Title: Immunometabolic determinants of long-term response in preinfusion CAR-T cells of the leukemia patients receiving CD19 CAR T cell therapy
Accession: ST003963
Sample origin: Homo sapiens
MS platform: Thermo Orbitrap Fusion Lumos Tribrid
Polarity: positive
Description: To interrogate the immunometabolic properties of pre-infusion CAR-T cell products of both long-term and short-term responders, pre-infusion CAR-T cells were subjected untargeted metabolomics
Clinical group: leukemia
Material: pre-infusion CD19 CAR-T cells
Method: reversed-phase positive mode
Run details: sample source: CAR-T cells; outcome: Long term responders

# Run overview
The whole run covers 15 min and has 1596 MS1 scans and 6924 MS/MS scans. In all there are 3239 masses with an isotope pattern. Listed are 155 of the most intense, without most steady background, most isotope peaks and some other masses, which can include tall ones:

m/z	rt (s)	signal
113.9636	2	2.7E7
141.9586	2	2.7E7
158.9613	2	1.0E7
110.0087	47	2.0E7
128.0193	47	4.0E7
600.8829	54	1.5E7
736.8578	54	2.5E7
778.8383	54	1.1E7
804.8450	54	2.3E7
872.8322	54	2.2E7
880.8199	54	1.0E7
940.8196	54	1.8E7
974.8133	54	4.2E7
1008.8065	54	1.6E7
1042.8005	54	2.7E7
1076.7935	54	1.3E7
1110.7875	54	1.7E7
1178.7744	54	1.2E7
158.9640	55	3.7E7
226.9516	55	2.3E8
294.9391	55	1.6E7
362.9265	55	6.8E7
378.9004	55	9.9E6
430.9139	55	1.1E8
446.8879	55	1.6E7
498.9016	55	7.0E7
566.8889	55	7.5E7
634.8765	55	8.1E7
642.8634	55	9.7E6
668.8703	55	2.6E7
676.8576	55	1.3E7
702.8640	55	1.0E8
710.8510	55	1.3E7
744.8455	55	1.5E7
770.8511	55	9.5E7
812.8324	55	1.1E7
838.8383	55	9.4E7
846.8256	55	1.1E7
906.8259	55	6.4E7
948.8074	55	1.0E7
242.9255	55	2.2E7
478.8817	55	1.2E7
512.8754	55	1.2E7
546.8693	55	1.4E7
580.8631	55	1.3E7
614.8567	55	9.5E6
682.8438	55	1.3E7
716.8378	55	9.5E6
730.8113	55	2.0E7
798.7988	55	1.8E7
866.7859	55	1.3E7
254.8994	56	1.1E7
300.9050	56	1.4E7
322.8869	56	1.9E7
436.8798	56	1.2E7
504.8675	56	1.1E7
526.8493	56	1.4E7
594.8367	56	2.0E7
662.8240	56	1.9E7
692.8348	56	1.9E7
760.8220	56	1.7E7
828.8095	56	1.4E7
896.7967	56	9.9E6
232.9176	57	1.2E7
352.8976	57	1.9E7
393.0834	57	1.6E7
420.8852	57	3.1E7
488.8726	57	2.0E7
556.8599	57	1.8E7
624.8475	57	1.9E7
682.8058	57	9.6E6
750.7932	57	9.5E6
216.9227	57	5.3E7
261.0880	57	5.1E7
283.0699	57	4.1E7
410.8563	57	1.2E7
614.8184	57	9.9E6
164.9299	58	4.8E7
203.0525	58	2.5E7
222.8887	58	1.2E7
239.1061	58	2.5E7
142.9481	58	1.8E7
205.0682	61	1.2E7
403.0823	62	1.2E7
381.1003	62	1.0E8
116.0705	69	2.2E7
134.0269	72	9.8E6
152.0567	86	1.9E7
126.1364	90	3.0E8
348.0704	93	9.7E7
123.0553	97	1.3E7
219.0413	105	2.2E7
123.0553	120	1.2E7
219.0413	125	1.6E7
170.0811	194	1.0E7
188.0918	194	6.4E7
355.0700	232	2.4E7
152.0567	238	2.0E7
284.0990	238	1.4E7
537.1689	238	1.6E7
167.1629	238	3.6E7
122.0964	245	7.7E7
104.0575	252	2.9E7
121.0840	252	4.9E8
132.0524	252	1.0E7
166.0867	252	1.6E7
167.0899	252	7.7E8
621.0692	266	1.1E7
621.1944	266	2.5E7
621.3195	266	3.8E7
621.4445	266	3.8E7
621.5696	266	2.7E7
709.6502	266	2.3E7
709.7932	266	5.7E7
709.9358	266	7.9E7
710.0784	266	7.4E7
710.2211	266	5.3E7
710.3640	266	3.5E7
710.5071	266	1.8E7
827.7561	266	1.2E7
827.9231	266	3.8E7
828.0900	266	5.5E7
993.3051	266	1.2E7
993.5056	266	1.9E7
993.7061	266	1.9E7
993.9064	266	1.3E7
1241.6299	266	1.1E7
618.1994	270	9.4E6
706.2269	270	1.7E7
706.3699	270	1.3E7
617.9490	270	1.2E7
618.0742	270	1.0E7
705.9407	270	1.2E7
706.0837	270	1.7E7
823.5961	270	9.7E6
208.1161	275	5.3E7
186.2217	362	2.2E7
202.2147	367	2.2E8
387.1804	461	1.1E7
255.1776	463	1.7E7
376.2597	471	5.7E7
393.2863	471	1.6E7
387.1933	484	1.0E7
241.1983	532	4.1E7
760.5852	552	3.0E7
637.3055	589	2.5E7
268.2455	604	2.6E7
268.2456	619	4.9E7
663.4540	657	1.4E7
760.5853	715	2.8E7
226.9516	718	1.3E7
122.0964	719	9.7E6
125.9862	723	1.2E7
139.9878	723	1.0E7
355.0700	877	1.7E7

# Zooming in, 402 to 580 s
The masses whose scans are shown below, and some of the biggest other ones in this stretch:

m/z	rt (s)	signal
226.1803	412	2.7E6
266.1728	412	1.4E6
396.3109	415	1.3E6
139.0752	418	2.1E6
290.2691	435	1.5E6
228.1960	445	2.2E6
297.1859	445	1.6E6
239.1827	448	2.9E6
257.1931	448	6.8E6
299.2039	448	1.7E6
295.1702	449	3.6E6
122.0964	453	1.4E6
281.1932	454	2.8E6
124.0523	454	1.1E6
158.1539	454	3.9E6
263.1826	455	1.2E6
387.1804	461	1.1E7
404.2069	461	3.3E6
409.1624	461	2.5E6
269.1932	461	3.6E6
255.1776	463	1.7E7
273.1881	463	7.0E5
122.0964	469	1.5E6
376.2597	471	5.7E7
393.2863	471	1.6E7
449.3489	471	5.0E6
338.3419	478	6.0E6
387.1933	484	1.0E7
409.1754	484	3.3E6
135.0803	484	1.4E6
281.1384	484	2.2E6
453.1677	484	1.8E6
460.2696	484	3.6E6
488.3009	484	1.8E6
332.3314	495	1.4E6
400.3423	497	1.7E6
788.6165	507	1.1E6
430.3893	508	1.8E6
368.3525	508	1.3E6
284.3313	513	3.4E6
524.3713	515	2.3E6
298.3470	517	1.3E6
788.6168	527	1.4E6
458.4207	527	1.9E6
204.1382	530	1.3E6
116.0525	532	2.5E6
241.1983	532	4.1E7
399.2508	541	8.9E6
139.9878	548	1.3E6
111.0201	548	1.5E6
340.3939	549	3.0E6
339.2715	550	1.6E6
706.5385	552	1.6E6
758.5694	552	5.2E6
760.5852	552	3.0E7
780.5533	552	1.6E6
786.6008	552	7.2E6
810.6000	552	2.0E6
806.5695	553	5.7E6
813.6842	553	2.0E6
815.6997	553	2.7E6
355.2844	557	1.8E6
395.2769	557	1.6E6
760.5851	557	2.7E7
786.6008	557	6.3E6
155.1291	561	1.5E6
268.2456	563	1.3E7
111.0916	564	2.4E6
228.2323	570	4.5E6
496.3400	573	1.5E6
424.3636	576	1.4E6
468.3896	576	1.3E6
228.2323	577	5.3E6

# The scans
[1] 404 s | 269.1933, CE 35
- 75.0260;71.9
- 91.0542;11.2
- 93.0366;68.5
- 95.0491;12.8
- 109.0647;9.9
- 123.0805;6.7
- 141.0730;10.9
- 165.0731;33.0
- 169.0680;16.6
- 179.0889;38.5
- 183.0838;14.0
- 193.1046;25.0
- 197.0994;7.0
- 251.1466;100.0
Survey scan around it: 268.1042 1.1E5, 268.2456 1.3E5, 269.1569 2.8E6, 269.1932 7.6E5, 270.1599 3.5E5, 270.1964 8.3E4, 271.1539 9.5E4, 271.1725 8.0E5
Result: Small ions: 123.0805 C8H11O+, 109.0647 C7H9O+, 95.0491 C6H7O+. No confident formula. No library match. The spectrum may be mixed.

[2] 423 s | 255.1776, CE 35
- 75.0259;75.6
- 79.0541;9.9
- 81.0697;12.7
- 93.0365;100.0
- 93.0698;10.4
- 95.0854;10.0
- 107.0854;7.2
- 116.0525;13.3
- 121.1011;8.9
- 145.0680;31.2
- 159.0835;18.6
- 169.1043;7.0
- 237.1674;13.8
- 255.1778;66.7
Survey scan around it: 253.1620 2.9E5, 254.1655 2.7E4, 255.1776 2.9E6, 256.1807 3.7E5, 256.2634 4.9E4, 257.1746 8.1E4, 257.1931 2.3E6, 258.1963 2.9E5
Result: Losses from the precursor: H2O to 237.1674. Tentative formulas, best first: C15H27OS+, score 0.85. If C15H27OS+: peaks explained: 237.1674 C15H25S+, 169.1043 C10H17S+, 159.0835 C8H15OS+, 145.0680 C7H13OS+, 121.1011 C9H13+, 107.0854 C8H11+, 95.0854 C7H11+, 93.0698 C7H9+, 93.0365 C3H9OS+, 81.0697 C6H9+, 79.0541 C6H7+, 75.0259 C3H7S+. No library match.

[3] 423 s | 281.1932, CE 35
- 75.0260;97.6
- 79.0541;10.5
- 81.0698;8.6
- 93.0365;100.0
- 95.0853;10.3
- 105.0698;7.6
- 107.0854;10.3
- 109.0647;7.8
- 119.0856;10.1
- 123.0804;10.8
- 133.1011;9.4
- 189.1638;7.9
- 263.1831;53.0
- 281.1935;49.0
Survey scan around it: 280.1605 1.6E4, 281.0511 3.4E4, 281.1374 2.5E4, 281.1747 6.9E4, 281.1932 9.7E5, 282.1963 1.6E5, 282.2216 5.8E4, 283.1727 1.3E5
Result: Losses from the precursor: H2O to 263.1831. Tentative formulas, best first: C17H29OS+, score 0.62. If C17H29OS+: assigned ions: 263.1831 C17H27S+, 189.1638 C14H21+, 133.1011 C10H13+, 123.0804 C8H11O+, 119.0856 C9H11+, 109.0647 C7H9O+, 107.0854 C8H11+, 105.0698 C8H9+, 95.0853 C7H11+, 93.0365 C3H9OS+, 81.0698 C6H9+, 79.0541 C6H7+, 75.0260 C3H7S+. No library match.

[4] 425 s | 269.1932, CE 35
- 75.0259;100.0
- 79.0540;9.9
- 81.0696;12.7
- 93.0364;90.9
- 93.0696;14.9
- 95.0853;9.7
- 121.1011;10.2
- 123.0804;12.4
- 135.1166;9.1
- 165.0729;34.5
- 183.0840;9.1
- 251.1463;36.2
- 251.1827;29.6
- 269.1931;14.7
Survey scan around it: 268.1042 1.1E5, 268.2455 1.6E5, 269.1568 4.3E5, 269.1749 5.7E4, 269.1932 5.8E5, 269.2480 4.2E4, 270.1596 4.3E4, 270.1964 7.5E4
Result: Small ions: 135.1166 C10H15+, 123.0804 C8H11O+, 121.1011 C9H13+, 95.0853 C7H11+, 93.0696 C7H9+, 81.0696 C6H9+, 79.0540 C6H7+. No confident formula. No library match. The spectrum may be mixed.

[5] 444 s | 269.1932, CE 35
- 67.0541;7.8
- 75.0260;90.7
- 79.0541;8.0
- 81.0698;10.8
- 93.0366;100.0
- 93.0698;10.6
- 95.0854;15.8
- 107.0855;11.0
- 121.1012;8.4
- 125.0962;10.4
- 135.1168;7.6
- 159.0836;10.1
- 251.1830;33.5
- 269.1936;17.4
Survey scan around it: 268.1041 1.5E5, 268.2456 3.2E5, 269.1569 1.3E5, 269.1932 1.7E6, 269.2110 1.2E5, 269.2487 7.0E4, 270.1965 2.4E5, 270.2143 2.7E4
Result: Losses from the precursor: H2O to 251.1830. Tentative formulas, best first: C16H29OS+, score 0.84. If C16H29OS+: assigned ions: 251.1830 C16H27S+, 159.0836 C8H15OS+, 135.1168 C10H15+, 125.0962 C8H13O+, 121.1012 C9H13+, 107.0855 C8H11+, 95.0854 C7H11+, 93.0698 C7H9+, 93.0366 C3H9OS+, 81.0698 C6H9+, 79.0541 C6H7+, 75.0260 C3H7S+, 67.0541 C5H7+. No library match.

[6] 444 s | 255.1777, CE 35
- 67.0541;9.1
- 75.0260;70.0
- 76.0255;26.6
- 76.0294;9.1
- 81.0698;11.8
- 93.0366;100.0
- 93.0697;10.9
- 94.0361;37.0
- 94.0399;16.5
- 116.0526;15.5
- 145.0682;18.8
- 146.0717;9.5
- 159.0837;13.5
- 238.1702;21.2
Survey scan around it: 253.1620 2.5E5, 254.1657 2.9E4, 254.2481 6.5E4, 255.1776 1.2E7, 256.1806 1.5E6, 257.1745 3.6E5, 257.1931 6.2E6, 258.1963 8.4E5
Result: Small ions: 93.0697 C7H9+, 81.0698 C6H9+, 67.0541 C5H7+. No confident formula. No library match.

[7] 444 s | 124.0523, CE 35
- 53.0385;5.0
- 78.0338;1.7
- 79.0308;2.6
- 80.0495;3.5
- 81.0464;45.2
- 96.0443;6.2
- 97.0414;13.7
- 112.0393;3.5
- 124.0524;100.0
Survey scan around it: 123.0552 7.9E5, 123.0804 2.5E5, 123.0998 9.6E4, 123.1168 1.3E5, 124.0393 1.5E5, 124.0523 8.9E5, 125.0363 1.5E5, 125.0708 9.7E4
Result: Losses from the precursor: HCN to 97.0414, HNCO to 81.0464. Small ions: 96.0443 C5H6NO+, 80.0495 C5H6N+, 53.0385 C4H5+. Tentative formulas, best first: C3H11NO2P+, score 0.21. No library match.

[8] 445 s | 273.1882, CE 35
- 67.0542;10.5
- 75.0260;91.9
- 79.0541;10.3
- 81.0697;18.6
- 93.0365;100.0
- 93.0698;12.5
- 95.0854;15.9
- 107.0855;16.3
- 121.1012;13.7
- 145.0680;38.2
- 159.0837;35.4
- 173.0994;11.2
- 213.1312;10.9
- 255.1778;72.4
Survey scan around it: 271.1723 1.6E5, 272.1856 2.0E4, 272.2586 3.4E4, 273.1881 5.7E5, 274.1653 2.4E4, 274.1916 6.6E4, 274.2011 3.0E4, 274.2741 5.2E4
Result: Losses from the precursor: H2O to 255.1778. Tentative formulas, best first: C15H29O2S+, score 0.89. If C15H29O2S+: peaks explained: 255.1778 C15H27OS+, 213.1312 C12H21OS+, 173.0994 C9H17OS+, 159.0837 C8H15OS+, 145.0680 C7H13OS+, 121.1012 C9H13+, 107.0855 C8H11+, 95.0854 C7H11+, 93.0698 C7H9+, 93.0365 C3H9OS+, 81.0697 C6H9+, 79.0541 C6H7+, 75.0260 C3H7S+, 67.0542 C5H7+. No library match.

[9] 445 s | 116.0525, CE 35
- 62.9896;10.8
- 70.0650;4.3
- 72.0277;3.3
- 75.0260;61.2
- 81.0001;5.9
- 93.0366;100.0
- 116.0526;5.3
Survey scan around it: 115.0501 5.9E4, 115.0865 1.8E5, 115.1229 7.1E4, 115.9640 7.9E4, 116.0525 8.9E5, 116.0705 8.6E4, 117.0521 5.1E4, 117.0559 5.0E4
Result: Probably not a sample metabolite as such: aluminium adduct ion, AlC3H9N2O+.

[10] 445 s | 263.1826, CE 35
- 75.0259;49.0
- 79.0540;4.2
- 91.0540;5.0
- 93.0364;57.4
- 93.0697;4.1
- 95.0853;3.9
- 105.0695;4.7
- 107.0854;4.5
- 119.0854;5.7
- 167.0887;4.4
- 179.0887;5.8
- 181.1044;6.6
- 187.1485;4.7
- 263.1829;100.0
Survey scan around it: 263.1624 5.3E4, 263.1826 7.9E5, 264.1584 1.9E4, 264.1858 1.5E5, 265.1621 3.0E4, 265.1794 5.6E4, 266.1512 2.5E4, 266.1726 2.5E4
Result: Small ions: 119.0854 C9H11+, 107.0854 C8H11+, 105.0695 C8H9+, 95.0853 C7H11+, 93.0697 C7H9+, 91.0540 C7H7+, 79.0540 C6H7+. No confident formula. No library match.

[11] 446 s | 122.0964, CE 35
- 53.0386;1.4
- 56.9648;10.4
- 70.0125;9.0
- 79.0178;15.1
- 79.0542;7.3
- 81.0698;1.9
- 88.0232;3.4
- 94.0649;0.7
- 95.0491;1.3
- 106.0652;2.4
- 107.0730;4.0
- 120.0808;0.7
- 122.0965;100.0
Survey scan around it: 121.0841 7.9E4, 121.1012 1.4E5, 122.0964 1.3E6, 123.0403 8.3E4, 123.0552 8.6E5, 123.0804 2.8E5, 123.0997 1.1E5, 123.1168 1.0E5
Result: Likely formula C8H11N ([M+H]+, ion C8H12N+).

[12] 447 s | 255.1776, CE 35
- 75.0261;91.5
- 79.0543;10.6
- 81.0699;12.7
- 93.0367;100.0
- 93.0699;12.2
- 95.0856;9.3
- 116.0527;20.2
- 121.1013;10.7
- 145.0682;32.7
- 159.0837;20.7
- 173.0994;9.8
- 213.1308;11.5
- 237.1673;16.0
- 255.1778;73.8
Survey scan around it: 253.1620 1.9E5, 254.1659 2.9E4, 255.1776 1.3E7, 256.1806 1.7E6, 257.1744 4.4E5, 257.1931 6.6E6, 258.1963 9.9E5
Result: Losses from the precursor: H2O to 237.1673, C3H6 to 213.1308. Tentative formulas, best first: C15H27OS+, score 0.89. If C15H27OS+: peaks explained: 237.1673 C15H25S+, 213.1308 C12H21OS+, 173.0994 C9H17OS+, 159.0837 C8H15OS+, 145.0682 C7H13OS+, 121.1013 C9H13+, 95.0856 C7H11+, 93.0699 C7H9+, 93.0367 C3H9OS+, 81.0699 C6H9+, 79.0543 C6H7+, 75.0261 C3H7S+. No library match.

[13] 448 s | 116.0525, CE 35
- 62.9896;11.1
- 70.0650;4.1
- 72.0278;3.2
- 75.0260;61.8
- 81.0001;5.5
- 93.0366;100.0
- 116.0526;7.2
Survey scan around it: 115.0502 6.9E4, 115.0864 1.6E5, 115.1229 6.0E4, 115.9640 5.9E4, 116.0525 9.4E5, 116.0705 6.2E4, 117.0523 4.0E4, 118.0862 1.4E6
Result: Probably not a sample metabolite as such: aluminium adduct ion, AlC3H9N2O+.

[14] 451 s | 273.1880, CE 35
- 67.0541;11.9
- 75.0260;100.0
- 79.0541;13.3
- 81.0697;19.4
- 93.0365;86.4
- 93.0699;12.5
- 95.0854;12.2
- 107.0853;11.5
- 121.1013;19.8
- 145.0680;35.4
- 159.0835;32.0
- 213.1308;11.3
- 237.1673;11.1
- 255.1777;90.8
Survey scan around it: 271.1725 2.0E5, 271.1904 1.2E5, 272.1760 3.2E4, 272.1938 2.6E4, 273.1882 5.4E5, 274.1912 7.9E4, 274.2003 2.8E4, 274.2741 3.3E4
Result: Losses from the precursor: H2O to 255.1777, 2 H2O to 237.1673. Tentative formulas, best first: C15H29O2S+, score 0.85. If C15H29O2S+: peaks explained: 255.1777 C15H27OS+, 237.1673 C15H25S+, 213.1308 C12H21OS+, 159.0835 C8H15OS+, 145.0680 C7H13OS+, 121.1013 C9H13+, 107.0853 C8H11+, 95.0854 C7H11+, 93.0699 C7H9+, 93.0365 C3H9OS+, 81.0697 C6H9+, 79.0541 C6H7+, 75.0260 C3H7S+, 67.0541 C5H7+. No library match.

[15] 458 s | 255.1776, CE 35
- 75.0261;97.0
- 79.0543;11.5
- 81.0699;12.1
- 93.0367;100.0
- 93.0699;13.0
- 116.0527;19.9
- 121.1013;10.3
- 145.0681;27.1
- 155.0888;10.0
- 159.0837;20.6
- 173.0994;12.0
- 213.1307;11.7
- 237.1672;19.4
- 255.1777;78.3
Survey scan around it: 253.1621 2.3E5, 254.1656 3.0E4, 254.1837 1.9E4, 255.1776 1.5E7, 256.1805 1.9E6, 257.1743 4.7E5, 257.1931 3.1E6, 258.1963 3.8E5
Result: Precursor ion composition C15H27OS+; no structure assigned.
Assigned peaks:
75.0261: C3H7S+ (C12H20O lost)
79.0543: C6H7+ (C9H20OS lost)
81.0699: C6H9+ (C9H18OS lost)
93.0367: C3H9OS+ (C12H18 lost)
93.0699: C7H9+ (C8H18OS lost)
121.1013: C9H13+ (C6H14OS lost)
145.0681: C7H13OS+ (C8H14 lost)
155.0888: C9H15S+ (C6H12O lost)
159.0837: C8H15OS+ (C7H12 lost)
173.0994: C9H17OS+ (C6H10 lost)
213.1307: C12H21OS+ (C3H6 lost)
237.1672: C15H25S+ (H2O lost)
255.1777: C15H27OS+ (precursor)

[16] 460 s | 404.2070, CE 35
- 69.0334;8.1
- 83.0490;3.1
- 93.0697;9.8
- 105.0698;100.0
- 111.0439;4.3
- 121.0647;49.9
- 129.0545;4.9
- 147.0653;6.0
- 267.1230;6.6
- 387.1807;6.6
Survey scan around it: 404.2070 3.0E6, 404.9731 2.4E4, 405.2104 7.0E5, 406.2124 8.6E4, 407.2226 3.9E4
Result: Likely formula C22H26O6 ([M+NH4]+, ion C22H30NO6+).
Assigned peaks:
69.0334: C4H5O+
93.0697: C7H9+
105.0698: C8H9+
111.0439: C6H7O2+
121.0647: C8H9O+
129.0545: C6H9O3+
147.0653: C6H11O4+
267.1230: C14H19O5+ (C8H11NO lost)
387.1807: C22H27O6+ (NH3 lost)
Possible structures for C22H26O6 [M+NH4]+ (probability):
0.35 Cc1ccc(C2OC3COC(c4ccc(C)cc4)OC3C(C(O)CO)O2)cc1
0.09 Cc1ccc(C2OCC(C(O)C(O)C3COC(c4ccc(C)cc4)O3)O2)cc1
0.04 Cc1ccccc1C1OC2COC(c3ccccc3C)OC2C(C(O)CO)O1
0.03 Cc1ccc(C2OCC(C3OC(c4ccc(C)cc4)OC3C(O)CO)O2)cc1
0.49 other

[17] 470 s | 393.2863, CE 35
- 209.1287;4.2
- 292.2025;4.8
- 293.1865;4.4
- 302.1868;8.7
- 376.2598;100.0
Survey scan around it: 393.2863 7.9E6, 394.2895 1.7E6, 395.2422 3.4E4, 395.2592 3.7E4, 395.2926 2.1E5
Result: [M+NH4]+ of C21H33N3O3; best candidate, uncertain: CC(C)(C)C(=O)Nc1cc(NC(=O)C(C)(C)C)cc(NC(=O)C(C)(C)C)c1. Likely class: Benzene and substituted derivatives.
Assigned peaks:
209.1287: C11H17N2O2+ (C10H20N2O lost)
292.2025: C16H26N3O2+ (C5H11NO lost)
293.1865: C16H25N2O3+ (C5H12N2 lost)
376.2598: C21H34N3O3+ (NH3 lost)
Possible structures for C21H33N3O3 [M+NH4]+ (probability):
0.66 CC(C)(C)C(=O)Nc1cc(NC(=O)C(C)(C)C)cc(NC(=O)C(C)(C)C)c1
0.05 N-[3,5-bis(2-methylbutanoylamino)phenyl]-2-methylbutanamide, CCC(C)C(=O)Nc1cc(NC(=O)C(C)CC)cc(NC(=O)C(C)CC)c1
0.29 other

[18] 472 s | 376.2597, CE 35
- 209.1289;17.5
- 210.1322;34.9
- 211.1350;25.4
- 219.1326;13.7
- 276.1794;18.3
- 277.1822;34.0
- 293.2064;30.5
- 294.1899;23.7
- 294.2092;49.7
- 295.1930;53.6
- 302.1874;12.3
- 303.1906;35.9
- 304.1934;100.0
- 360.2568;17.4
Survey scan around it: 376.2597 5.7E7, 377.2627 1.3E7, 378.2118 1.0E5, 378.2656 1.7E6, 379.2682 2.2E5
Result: Appears at about the same time as scan 17, and the two masses fit one molecule, C21H33N3O3, as [M+NH4]+ there and [M+H]+ here. [M+H]+ of C21H33N3O3; best candidate, uncertain: CC(C)(C)C(=O)Nc1cc(NC(=O)C(C)(C)C)cc(NC(=O)C(C)(C)C)c1.
Assigned peaks:
209.1289: C11H17N2O2+ (C10H17NO lost)
211.1350: C15H17N+•
277.1822: C20H23N+•
294.2092: C20H26N2+•
295.1930: C20H25NO+•
302.1874: C19H26O3+•
304.1934: C21H24N2+•
Possible structures for C21H33N3O3 [M+H]+ (probability):
0.61 CC(C)(C)C(=O)Nc1cc(NC(=O)C(C)(C)C)cc(NC(=O)C(C)(C)C)c1
0.39 other

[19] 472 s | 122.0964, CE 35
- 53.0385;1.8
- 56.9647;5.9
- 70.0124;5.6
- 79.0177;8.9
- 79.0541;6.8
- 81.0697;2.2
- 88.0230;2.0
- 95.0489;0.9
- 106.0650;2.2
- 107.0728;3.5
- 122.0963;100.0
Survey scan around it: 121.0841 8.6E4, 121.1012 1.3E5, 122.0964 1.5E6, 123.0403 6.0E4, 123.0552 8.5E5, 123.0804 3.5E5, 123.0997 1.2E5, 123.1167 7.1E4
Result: Likely formula C8H11N ([M+H]+, ion C8H12N+).

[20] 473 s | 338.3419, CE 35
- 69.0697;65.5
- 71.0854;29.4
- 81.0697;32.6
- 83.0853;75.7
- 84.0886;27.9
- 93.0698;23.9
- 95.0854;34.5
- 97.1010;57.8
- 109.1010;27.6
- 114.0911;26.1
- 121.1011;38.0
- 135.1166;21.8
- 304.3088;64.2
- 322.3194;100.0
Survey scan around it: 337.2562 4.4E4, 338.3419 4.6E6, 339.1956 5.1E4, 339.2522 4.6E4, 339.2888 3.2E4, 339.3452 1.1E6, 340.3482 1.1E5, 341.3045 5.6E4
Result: The ion is C22H44NO+.
Assigned peaks:
69.0697: C5H9+
71.0854: C5H11+
81.0697: C6H9+
83.0853: C6H11+
93.0698: C7H9+
95.0854: C7H11+
97.1010: C7H13+
109.1010: C8H13+
114.0911: C6H12NO+
121.1011: C9H13+
135.1166: C10H15+

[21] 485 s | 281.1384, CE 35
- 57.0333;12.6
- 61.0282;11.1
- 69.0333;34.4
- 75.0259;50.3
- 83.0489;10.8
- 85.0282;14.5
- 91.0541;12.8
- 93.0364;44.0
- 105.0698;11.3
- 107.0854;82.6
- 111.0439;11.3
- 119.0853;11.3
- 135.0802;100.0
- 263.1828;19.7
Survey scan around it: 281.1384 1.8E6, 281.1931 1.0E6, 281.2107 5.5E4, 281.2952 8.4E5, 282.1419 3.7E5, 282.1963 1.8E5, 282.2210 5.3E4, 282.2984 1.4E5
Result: The ion is C15H21O5+.
Assigned peaks:
57.0333: C3H5O+
61.0282: C2H5O2+
69.0333: C4H5O+
83.0489: C5H7O+ (C10H14O4 lost)
85.0282: C4H5O2+ (C11H16O3 lost)
91.0541: C7H7+ (C8H14O5 lost)
105.0698: C8H9+ (C7H12O5 lost)
107.0854: C8H11+ (C7H10O5 lost)
111.0439: C6H7O2+ (C9H14O3 lost)
119.0853: C9H11+ (C6H10O5 lost)
135.0802: C9H11O+ (C6H10O4 lost)

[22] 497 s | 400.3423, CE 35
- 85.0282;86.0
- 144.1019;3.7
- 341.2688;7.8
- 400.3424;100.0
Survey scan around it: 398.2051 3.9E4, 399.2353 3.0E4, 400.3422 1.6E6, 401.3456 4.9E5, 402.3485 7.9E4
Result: [M+H]+ of CAR 16:0, C23H45NO4 (rule-based lipid annotation).
Assigned peaks:
85.0282: C4H5O2+
144.1019: C7H14NO2+
341.2688: C20H37O4+ (C3H9N lost)
400.3424: C23H46NO4+ (precursor)

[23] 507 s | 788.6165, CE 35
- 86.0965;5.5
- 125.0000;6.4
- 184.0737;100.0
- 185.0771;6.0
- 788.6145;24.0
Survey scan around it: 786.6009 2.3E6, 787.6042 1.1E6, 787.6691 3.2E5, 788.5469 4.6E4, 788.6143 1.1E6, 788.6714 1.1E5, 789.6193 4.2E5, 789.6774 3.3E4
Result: [M+H]+ of PC 36:1, C44H86NO8P (rule-based lipid annotation). Only the total of carbons and double bonds is known.
Assigned peaks:
86.0965: C5H12N+
125.0000: C2H6O4P+
184.0737: C5H15NO4P+
788.6145: C44H87NO8P+ (precursor)

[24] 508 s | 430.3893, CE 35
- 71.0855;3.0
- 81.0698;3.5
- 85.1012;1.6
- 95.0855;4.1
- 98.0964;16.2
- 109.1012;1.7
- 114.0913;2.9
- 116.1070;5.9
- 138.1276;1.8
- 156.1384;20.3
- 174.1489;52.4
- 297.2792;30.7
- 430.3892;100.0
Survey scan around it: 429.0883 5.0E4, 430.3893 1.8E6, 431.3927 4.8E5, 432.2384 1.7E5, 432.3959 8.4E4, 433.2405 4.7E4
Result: Likely formula C25H51NO4 ([M+H]+, ion C25H52NO4+). Likely class: Fatty Acyls.
Assigned peaks:
71.0855: C5H11+
81.0698: C6H9+
95.0855: C7H11+
98.0964: C6H12N+
114.0913: C6H12NO+
116.1070: C6H14NO+
156.1384: C9H18NO+
174.1489: C9H20NO2+
297.2792: C19H37O2+ (C6H15NO2 lost)
430.3892: C25H52NO4+ (precursor)
Possible structures for C25H51NO4 [M+H]+ (probability):
0.19 CCCCCCCCCCCCCCCC(=O)OC(C)CN(CC(C)O)CC(C)O (in silico)
0.81 other

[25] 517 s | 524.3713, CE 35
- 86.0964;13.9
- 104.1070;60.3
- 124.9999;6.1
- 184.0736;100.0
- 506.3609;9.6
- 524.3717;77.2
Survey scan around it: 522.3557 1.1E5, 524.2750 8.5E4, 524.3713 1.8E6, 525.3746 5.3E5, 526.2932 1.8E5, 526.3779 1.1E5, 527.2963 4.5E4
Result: [M+H]+ of LPC 18:0, C26H54NO7P (rule-based lipid annotation).
Assigned peaks:
86.0964: C5H12N+
104.1070: C5H14NO+
124.9999: C2H6O4P+
184.0736: C5H15NO4P+
506.3609: C26H53NO6P+ (H2O lost)
524.3717: C26H55NO7P+ (precursor)

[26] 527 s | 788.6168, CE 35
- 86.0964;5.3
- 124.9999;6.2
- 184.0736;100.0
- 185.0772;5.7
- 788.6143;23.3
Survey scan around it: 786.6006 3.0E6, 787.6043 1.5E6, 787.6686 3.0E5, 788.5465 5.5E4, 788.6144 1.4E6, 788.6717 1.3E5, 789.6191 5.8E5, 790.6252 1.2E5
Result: Level 3: PC 36:1 | C44H86NO8P | [M+H]+.
Assigned peaks:
86.0964: C5H12N+
124.9999: C2H6O4P+
184.0736: C5H15NO4P+
788.6143: C44H87NO8P+ (precursor)

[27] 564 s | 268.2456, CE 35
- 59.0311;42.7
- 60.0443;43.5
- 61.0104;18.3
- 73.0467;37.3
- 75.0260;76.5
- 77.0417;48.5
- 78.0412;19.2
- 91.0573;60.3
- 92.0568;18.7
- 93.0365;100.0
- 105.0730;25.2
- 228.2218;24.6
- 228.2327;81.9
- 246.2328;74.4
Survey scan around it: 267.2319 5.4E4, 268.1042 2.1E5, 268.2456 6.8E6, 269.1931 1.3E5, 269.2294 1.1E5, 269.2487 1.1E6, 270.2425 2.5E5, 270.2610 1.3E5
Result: Small ions: 60.0443 C2H6NO+. No confident formula. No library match.

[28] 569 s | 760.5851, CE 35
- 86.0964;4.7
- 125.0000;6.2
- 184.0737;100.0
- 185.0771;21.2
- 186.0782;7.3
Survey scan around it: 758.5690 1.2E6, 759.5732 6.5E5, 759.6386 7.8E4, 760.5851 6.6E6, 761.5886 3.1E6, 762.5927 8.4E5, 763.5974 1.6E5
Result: Lipid: PC 34:1 (C42H82NO8P, [M+H]+).
Assigned peaks:
86.0964: C5H12N+
125.0000: C2H6O4P+
184.0737: C5H15NO4P+

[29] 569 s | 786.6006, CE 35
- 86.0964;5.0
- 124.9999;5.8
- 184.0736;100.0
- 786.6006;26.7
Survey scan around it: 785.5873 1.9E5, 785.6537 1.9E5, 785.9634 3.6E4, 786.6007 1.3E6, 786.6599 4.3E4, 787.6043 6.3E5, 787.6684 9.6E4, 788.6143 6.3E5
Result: The ion is C44H85NO8P+. Likely class: Glycerophospholipids.
Assigned peaks:
86.0964: C5H12N+
124.9999: C2H6O4P+
184.0736: C5H15NO4P+
786.6006: C44H85NO8P+ (precursor)

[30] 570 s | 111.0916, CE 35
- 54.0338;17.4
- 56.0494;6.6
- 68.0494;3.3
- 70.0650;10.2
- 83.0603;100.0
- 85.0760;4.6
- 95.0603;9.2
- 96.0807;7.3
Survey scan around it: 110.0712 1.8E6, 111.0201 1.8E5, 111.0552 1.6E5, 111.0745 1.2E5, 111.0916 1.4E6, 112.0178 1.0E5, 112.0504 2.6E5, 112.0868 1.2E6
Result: The ion is C6H11N2+.
Assigned peaks:
54.0338: C3H4N+ (C3H7N lost)
56.0494: C3H6N+ (C3H5N lost)
70.0650: C4H8N+ (C2H3N lost)
83.0603: C4H7N2+ (C2H4 lost)
85.0760: C4H9N2+ (C2H2 lost)
95.0603: C5H7N2+ (CH4 lost)

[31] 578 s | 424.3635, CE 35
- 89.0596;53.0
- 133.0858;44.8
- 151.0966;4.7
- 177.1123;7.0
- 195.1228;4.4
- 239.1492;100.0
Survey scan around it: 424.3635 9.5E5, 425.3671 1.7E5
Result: [M+NH4]+ of C22H46O6; probably Laureth-5, CCCCCCCCCCCCOCCOCCOCCOCCOCCO or a near isomer. Likely class: Organooxygen compounds.
Assigned peaks:
151.0966: C6H15O4+
195.1228: C8H19O5+
239.1492: C10H23O6+ (C12H27N lost)
Possible structures for C22H46O6 [M+NH4]+ (probability):
0.48 Laureth-5, CCCCCCCCCCCCOCCOCCOCCOCCOCCO
0.17 CCCCCCCCCCC(C)OCCOCCOCCOCCOCCO
0.09 CCCCCCCCCC(CC)OCCOCCOCCOCCOCCO
0.04 CCCCCCCC(CCCC)OCCOCCOCCOCCOCCO
0.22 other

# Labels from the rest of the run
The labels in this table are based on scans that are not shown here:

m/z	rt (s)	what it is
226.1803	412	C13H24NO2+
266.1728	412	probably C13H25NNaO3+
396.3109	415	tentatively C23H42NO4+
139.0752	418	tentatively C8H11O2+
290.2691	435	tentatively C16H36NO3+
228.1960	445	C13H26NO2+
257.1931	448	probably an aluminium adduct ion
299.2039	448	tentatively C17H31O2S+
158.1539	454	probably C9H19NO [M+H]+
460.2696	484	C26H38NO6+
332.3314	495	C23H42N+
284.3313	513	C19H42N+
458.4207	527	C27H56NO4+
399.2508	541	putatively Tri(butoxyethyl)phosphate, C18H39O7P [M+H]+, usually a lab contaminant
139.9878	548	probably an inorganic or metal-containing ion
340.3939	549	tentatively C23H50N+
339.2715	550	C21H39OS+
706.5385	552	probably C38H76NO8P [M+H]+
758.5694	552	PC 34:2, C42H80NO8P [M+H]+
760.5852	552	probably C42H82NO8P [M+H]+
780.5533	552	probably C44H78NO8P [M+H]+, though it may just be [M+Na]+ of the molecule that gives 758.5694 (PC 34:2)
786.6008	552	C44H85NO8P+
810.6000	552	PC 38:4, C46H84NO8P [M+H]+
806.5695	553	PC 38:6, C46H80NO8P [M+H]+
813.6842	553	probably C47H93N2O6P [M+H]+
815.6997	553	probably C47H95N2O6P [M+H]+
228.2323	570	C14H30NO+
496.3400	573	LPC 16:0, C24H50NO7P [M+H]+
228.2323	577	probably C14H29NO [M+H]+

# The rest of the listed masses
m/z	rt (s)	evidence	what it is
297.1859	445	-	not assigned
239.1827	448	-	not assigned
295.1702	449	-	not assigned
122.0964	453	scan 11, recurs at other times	probably C8H11N [M+H]+ (perhaps background, or a peak's tail)
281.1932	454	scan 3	not assigned
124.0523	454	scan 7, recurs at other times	not assigned (perhaps background, or a peak's tail)
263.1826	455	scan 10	not assigned
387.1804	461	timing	probably [M+H]+ of the molecule that gives 404.2069 (C22H26O6)
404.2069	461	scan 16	probably C22H26O6 [M+NH4]+
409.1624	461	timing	probably [M+Na]+ of the molecule that gives 404.2069 (C22H26O6)
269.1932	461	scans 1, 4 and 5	not assigned
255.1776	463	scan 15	C15H27OS+
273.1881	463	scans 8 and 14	not assigned
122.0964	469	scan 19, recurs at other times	probably C8H11N [M+H]+ (perhaps background, or a peak's tail)
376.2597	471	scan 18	tentatively CC(C)(C)C(=O)Nc1cc(NC(=O)C(C)(C)C)cc(NC(=O)C(C)(C)C)c1, C21H33N3O3 [M+H]+, usually a lab contaminant
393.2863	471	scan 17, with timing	probably [M+NH4]+ of the molecule that gives 376.2597 (C21H33N3O3), usually a lab contaminant
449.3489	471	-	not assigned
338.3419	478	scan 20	C22H44NO+
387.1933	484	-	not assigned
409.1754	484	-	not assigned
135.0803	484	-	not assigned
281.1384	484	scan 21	C15H21O5+
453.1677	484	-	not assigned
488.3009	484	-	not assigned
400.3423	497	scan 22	CAR 16:0, C23H45NO4 [M+H]+
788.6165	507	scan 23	PC 36:1, C44H86NO8P [M+H]+
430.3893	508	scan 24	probably C25H51NO4 [M+H]+
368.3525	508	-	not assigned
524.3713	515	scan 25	LPC 18:0, C26H54NO7P [M+H]+
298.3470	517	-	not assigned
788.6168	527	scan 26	PC 36:1, C44H86NO8P [M+H]+
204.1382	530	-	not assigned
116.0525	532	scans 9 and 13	probably an aluminium adduct ion
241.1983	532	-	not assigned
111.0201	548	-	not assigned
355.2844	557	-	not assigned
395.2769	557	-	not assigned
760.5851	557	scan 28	PC 34:1, C42H82NO8P [M+H]+
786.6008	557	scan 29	C44H85NO8P+
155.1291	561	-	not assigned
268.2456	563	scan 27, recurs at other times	not assigned (perhaps background, or a peak's tail)
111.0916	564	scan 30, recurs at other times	C6H11N2+ (perhaps background, or a peak's tail)
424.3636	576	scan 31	likely Laureth-5 or an isomer, C22H46O6 [M+NH4]+, usually a lab contaminant
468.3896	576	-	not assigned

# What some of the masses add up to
- At 461 s, 3 masses probably come from one molecule, C22H26O6: 404.2069 [M+NH4]+, 387.1804 [M+H]+ and 409.1624 [M+Na]+.
- At 471 s, 2 masses probably come from one molecule, tentatively CC(C)(C)C(=O)Nc1cc(NC(=O)C(C)(C)C)cc(NC(=O)C(C)(C)C)c1 (C21H33N3O3), usually a lab contaminant: 376.2597 [M+H]+ and 393.2863 [M+NH4]+.